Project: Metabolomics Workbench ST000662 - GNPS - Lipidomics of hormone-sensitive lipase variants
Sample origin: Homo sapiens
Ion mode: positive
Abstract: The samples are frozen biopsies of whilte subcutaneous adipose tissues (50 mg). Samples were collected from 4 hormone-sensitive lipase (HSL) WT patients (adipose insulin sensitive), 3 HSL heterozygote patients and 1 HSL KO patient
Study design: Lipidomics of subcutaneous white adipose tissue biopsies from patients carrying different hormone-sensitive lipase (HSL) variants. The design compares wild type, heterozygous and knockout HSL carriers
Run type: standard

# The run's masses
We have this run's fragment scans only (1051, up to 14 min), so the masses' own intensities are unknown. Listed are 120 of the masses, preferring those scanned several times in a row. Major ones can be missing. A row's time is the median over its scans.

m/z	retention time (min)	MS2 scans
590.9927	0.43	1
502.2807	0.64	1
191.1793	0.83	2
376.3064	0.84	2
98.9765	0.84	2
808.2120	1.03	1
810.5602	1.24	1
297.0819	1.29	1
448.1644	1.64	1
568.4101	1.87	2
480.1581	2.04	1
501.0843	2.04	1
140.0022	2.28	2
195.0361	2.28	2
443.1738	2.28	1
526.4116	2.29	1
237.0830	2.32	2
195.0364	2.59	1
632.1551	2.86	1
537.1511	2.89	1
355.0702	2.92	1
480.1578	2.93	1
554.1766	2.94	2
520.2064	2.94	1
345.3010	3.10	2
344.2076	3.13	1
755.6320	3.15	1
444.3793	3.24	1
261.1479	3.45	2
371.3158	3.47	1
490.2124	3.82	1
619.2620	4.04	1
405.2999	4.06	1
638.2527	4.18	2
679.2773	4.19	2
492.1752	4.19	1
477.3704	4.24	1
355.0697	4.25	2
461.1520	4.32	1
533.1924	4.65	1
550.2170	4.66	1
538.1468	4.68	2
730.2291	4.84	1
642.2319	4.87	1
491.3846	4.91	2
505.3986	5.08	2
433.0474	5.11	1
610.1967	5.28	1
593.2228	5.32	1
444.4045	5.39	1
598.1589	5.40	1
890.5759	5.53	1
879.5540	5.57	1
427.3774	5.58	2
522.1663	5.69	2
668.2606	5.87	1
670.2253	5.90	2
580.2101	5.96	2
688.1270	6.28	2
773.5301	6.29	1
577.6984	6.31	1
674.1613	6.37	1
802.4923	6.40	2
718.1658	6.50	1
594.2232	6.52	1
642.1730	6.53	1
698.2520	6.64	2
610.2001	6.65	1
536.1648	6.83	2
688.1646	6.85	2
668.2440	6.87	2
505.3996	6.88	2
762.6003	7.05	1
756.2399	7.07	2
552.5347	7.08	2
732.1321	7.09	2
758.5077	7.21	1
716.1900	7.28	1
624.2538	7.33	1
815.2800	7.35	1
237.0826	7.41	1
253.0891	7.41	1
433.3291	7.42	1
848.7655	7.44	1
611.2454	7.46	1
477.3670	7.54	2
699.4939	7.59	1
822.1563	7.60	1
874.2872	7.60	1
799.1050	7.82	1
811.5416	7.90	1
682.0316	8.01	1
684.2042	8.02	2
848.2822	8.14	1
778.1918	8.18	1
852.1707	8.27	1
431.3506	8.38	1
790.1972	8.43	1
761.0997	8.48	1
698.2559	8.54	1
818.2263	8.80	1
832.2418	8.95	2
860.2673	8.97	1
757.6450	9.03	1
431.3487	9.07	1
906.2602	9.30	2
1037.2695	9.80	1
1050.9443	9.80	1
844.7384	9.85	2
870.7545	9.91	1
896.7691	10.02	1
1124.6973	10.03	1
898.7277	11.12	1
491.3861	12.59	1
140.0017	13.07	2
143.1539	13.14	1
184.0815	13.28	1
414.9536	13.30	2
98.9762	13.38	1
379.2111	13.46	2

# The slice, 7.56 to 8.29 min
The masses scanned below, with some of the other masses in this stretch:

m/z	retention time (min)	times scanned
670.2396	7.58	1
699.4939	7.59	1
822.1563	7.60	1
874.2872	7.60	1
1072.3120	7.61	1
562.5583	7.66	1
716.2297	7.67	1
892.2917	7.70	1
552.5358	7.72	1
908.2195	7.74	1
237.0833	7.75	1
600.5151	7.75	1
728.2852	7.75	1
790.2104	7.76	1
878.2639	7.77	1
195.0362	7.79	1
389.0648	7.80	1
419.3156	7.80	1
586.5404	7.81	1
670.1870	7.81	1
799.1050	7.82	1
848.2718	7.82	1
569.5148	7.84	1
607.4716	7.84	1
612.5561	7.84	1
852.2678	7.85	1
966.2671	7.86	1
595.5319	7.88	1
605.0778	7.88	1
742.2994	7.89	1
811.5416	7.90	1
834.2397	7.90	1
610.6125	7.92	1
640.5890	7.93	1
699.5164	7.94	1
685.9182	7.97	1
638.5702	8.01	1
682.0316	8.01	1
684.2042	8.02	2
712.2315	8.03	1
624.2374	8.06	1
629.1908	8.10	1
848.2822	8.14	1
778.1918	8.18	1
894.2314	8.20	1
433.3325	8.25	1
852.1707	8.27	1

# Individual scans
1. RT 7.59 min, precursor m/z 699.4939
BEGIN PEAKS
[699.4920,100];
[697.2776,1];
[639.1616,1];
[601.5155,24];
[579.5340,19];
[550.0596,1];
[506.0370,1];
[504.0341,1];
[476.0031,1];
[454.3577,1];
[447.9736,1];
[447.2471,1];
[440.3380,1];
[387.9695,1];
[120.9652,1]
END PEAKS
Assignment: Likely formula C37H73O8P ([M+Na]+, ion C37H73NaO8P+). (p = 0.98).
Peak formulas, by exact mass: 699.4920 C37H73NaO8P+ precursor | 601.5155 C37H70NaO4+ (loss of H3PO4) | 579.5340 C35H72NaO4+ (loss of C2HO4P)

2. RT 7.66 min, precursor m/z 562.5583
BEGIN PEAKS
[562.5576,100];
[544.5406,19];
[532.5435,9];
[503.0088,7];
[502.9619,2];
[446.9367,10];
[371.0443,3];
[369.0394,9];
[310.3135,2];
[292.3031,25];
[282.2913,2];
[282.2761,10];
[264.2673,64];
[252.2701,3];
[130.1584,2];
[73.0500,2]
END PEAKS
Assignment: Level 3: Cer 37:1;O2 | C37H73NO3 | [M+H-H2O]+. Only the total of carbons and double bonds is known.
Peak formulas, by exact mass: 562.5576 C37H72NO2+ precursor | 532.5435 C36H70NO+ (loss of CH2O) | 292.3031 C20H38N+ | 264.2673 C18H34N+ | 252.2701 C17H34N+

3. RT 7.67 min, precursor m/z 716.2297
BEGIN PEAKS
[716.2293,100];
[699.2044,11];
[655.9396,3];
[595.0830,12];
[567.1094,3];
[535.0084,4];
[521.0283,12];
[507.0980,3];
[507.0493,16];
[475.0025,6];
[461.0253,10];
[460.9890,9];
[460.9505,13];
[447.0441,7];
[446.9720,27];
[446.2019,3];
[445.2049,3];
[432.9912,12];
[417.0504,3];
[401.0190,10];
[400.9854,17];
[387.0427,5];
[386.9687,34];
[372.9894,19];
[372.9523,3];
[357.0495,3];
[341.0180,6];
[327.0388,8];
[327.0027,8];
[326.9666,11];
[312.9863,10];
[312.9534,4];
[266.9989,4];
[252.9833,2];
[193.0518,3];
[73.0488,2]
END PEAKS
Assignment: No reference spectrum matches. Ranked ion formulas (unconfirmed): C33H38N3O15+, score 0.13; C34H42N3O10S2+, score 0.12. Mass differences fit NH3 to 699.2044.

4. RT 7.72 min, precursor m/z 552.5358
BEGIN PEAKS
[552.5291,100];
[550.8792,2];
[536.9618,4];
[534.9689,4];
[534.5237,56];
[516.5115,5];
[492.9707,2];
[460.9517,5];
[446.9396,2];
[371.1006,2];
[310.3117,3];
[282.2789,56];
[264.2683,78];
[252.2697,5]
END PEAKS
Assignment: Lipid: Cer 18:1;O2/17:0 (C35H69NO3, [M+H]+).
Peak formulas, by exact mass: 534.5237 C35H68NO2+ (loss of H2O) | 516.5115 C35H66NO+ (loss of 2 H2O) | 282.2789 C18H36NO+ | 264.2683 C18H34N+ | 252.2697 C17H34N+

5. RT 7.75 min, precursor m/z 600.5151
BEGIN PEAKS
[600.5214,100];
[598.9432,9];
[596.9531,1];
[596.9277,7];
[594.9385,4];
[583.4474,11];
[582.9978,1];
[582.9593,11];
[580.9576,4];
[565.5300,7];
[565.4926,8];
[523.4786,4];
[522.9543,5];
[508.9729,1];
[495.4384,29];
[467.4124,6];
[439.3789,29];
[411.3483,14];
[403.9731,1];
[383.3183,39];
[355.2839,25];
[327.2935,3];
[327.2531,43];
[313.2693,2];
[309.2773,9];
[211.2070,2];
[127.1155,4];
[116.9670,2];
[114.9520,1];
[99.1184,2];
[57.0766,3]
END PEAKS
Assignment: Best ion formula, uncertain: C35H70NO6+.
Peak formulas, by exact mass: 600.5214 C35H70NO6+ precursor | 495.4384 C31H59O4+ (loss of C4H11NO2) | 467.4124 C29H55O4+ (loss of C6H15NO2) | 439.3789 C27H51O4+ (loss of C8H19NO2) | 411.3483 C25H47O4+ (loss of C10H23NO2) | 383.3183 C23H43O4+ | 355.2839 C21H39O4+ | 327.2531 C19H35O4+ | 309.2773 C20H37O2+

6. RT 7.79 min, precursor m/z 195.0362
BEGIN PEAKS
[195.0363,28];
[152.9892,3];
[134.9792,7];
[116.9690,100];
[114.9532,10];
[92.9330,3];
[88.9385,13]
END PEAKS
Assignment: Reads as inorganic or metal-containing ion. (p = 0.80)

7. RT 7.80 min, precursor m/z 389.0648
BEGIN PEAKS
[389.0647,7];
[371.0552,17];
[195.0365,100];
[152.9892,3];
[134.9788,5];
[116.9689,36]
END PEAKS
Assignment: The ion at 195.0365 would be the monomer if this is a proton-bound dimer. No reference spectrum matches. Ranked ion formulas (unconfirmed): C19H13F3N2O2P+, score 0.47. Mass differences fit H2O to 371.0552.

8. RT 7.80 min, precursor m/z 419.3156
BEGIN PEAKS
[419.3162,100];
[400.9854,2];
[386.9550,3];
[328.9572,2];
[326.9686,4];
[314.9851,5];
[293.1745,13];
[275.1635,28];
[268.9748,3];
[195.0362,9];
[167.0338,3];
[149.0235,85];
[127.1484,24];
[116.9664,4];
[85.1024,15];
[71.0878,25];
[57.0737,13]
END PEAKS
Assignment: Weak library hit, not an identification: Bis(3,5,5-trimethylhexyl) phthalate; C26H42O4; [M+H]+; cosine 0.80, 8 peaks. Ranked ion formulas (unconfirmed): C26H43O4+, score 0.57. If right, neutral C26H42O4, [M+H]+. Under C26H43O4+: assigned product ions: 293.1745 C17H25O4+, 275.1635 C17H23O3+, 149.0235 C8H5O3+, 127.1484 C9H19+, 85.1024 C6H13+.

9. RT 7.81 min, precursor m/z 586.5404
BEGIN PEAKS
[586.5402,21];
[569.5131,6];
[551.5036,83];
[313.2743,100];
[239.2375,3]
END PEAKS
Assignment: Fragments are those of a diacylglycerol. Mass fits DG 16:0_16:0, C35H68O5, as [M+NH4]+.
Peak formulas, by exact mass: 586.5402 C35H72NO5+ precursor | 569.5131 C35H69O5+ (loss of NH3) | 551.5036 C35H67O4+ (loss of H2O + NH3) | 313.2743 C19H37O3+

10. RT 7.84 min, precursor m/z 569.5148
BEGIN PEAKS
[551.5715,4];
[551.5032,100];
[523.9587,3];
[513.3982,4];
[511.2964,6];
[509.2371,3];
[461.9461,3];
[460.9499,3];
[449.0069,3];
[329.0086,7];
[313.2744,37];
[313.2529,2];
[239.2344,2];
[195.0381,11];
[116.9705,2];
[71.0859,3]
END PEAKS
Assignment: Appears at about the same time as scan 9, and together they fit one molecule, C35H68O5, as [M+NH4]+ there and [M+H]+ here. The ion is then C35H69O5+.
Peak formulas, by exact mass: 551.5032 C35H67O4+ (loss of H2O) | 313.2744 C19H37O3+

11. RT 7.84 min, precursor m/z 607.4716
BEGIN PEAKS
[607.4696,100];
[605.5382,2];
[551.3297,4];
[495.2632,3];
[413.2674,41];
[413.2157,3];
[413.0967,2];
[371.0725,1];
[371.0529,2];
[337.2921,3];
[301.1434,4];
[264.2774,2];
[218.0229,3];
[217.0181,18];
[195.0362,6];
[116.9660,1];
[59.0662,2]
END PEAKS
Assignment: Comes out with scan 9, and the two masses fit one molecule, C35H68O5, as [M+NH4]+ there and [M+K]+ here. So this ion is probably C35H68KO5+.
Peak formulas, by exact mass: 607.4696 C35H68KO5+ precursor | 413.2674 C21H42KO5+ (loss of C14H26)

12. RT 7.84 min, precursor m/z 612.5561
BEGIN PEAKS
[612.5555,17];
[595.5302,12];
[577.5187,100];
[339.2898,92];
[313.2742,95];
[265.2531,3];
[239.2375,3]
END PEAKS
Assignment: Lipid: DG 16:0_18:1 (C37H70O5, [M+NH4]+). Chain lengths come from the fragments; sn-positions and double-bond positions are open.
Peak formulas, by exact mass: 612.5555 C37H74NO5+ precursor | 595.5302 C37H71O5+ (loss of NH3) | 577.5187 C37H69O4+ (loss of H2O + NH3) | 339.2898 C21H39O3+ | 313.2742 C19H37O3+

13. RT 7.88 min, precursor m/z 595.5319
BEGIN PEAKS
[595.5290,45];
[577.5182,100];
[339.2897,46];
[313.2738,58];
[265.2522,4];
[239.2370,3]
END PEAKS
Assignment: Comes out with scan 12, and together they fit one molecule, C37H70O5, as [M+NH4]+ there and [M+H]+ here. That would make the ion C37H71O5+.
Peak formulas, by exact mass: 595.5290 C37H71O5+ precursor | 577.5182 C37H69O4+ (loss of H2O) | 339.2897 C21H39O3+ | 313.2738 C19H37O3+

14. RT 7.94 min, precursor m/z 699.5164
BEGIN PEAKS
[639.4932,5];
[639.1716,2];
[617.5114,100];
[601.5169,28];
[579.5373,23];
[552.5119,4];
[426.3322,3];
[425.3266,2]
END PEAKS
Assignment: Reads as inorganic or metal-containing ion. (p = 0.80)

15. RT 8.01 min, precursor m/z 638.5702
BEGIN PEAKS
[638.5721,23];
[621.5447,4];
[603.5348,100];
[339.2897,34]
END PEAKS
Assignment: Fragments are those of a diacylglycerol. Mass fits DG 18:1_18:1, C39H72O5, as [M+NH4]+. Chain lengths come from the fragments; sn-positions and double-bond positions are open.
Peak formulas, by exact mass: 638.5721 C39H76NO5+ precursor | 621.5447 C39H73O5+ (loss of NH3) | 603.5348 C39H71O4+ (loss of H2O + NH3) | 339.2897 C21H39O3+

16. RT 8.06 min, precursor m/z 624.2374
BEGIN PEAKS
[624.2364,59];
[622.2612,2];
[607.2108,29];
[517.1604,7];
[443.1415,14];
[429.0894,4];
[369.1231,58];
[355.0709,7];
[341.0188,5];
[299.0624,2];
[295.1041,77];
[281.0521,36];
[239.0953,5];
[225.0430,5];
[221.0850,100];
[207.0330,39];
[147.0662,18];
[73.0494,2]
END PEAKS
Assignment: Reads as siloxane background ion. (p = 0.95)

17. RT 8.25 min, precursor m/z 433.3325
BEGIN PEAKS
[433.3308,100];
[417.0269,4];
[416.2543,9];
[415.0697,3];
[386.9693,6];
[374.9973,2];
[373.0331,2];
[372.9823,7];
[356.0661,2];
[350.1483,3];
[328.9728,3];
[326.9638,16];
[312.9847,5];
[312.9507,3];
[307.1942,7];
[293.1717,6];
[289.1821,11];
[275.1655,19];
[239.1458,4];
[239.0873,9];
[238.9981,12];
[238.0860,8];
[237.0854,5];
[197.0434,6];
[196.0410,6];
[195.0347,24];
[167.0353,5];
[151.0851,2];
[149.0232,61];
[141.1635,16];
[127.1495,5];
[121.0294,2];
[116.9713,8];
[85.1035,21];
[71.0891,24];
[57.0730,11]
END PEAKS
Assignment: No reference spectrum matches. No confident formula. Low-mass fragments fit 141.1635 C10H21+, 127.1495 C9H19+.

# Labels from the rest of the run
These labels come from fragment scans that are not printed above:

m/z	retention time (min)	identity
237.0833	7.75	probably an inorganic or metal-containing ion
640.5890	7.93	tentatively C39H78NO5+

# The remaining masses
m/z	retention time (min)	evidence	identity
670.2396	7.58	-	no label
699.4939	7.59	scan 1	probably C37H73O8P [M+Na]+
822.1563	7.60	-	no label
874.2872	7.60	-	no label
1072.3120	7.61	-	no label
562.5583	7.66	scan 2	Cer 37:1;O2, C37H73NO3 [M+H-H2O]+
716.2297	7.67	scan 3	no label
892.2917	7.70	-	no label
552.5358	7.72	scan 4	Cer 18:1;O2/17:0, C35H69NO3 [M+H]+
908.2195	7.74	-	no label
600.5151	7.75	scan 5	tentatively C35H70NO6+
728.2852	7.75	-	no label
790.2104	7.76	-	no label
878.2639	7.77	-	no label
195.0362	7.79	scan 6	probably an inorganic or metal-containing ion
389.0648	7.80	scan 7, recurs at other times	no label (perhaps background, or a peak's tail)
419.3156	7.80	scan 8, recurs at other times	no label (perhaps background, or a peak's tail)
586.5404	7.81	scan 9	DG 16:0_16:0, C35H68O5 [M+NH4]+
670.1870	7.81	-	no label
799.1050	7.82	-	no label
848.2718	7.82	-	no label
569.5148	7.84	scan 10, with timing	probably [M+H]+ of the molecule that gives 586.5404 (DG 16:0_16:0)
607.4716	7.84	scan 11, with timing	probably [M+K]+ of the molecule that gives 586.5404 (DG 16:0_16:0)
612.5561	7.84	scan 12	DG 16:0_18:1, C37H70O5 [M+NH4]+
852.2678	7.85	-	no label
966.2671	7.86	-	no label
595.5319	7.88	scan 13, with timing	probably [M+H]+ of the molecule that gives 612.5561 (DG 16:0_18:1)
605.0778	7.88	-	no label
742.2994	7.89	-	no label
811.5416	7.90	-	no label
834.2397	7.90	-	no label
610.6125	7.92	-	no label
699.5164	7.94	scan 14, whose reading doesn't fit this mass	no label
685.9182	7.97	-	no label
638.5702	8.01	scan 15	DG 18:1_18:1, C39H72O5 [M+NH4]+
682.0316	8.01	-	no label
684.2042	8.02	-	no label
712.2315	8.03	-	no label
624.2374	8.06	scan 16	probably a siloxane background ion
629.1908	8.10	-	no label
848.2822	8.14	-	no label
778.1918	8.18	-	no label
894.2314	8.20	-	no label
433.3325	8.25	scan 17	no label
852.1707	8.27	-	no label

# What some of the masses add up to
- At 7.81 min, 3 masses probably come from one molecule, DG 16:0_16:0 (C35H68O5): 586.5404 [M+NH4]+, 569.5148 [M+H]+ and 607.4716 [M+K]+.
- At 7.84 min, 2 masses probably come from one molecule, DG 16:0_18:1 (C37H70O5): 612.5561 [M+NH4]+ and 595.5319 [M+H]+.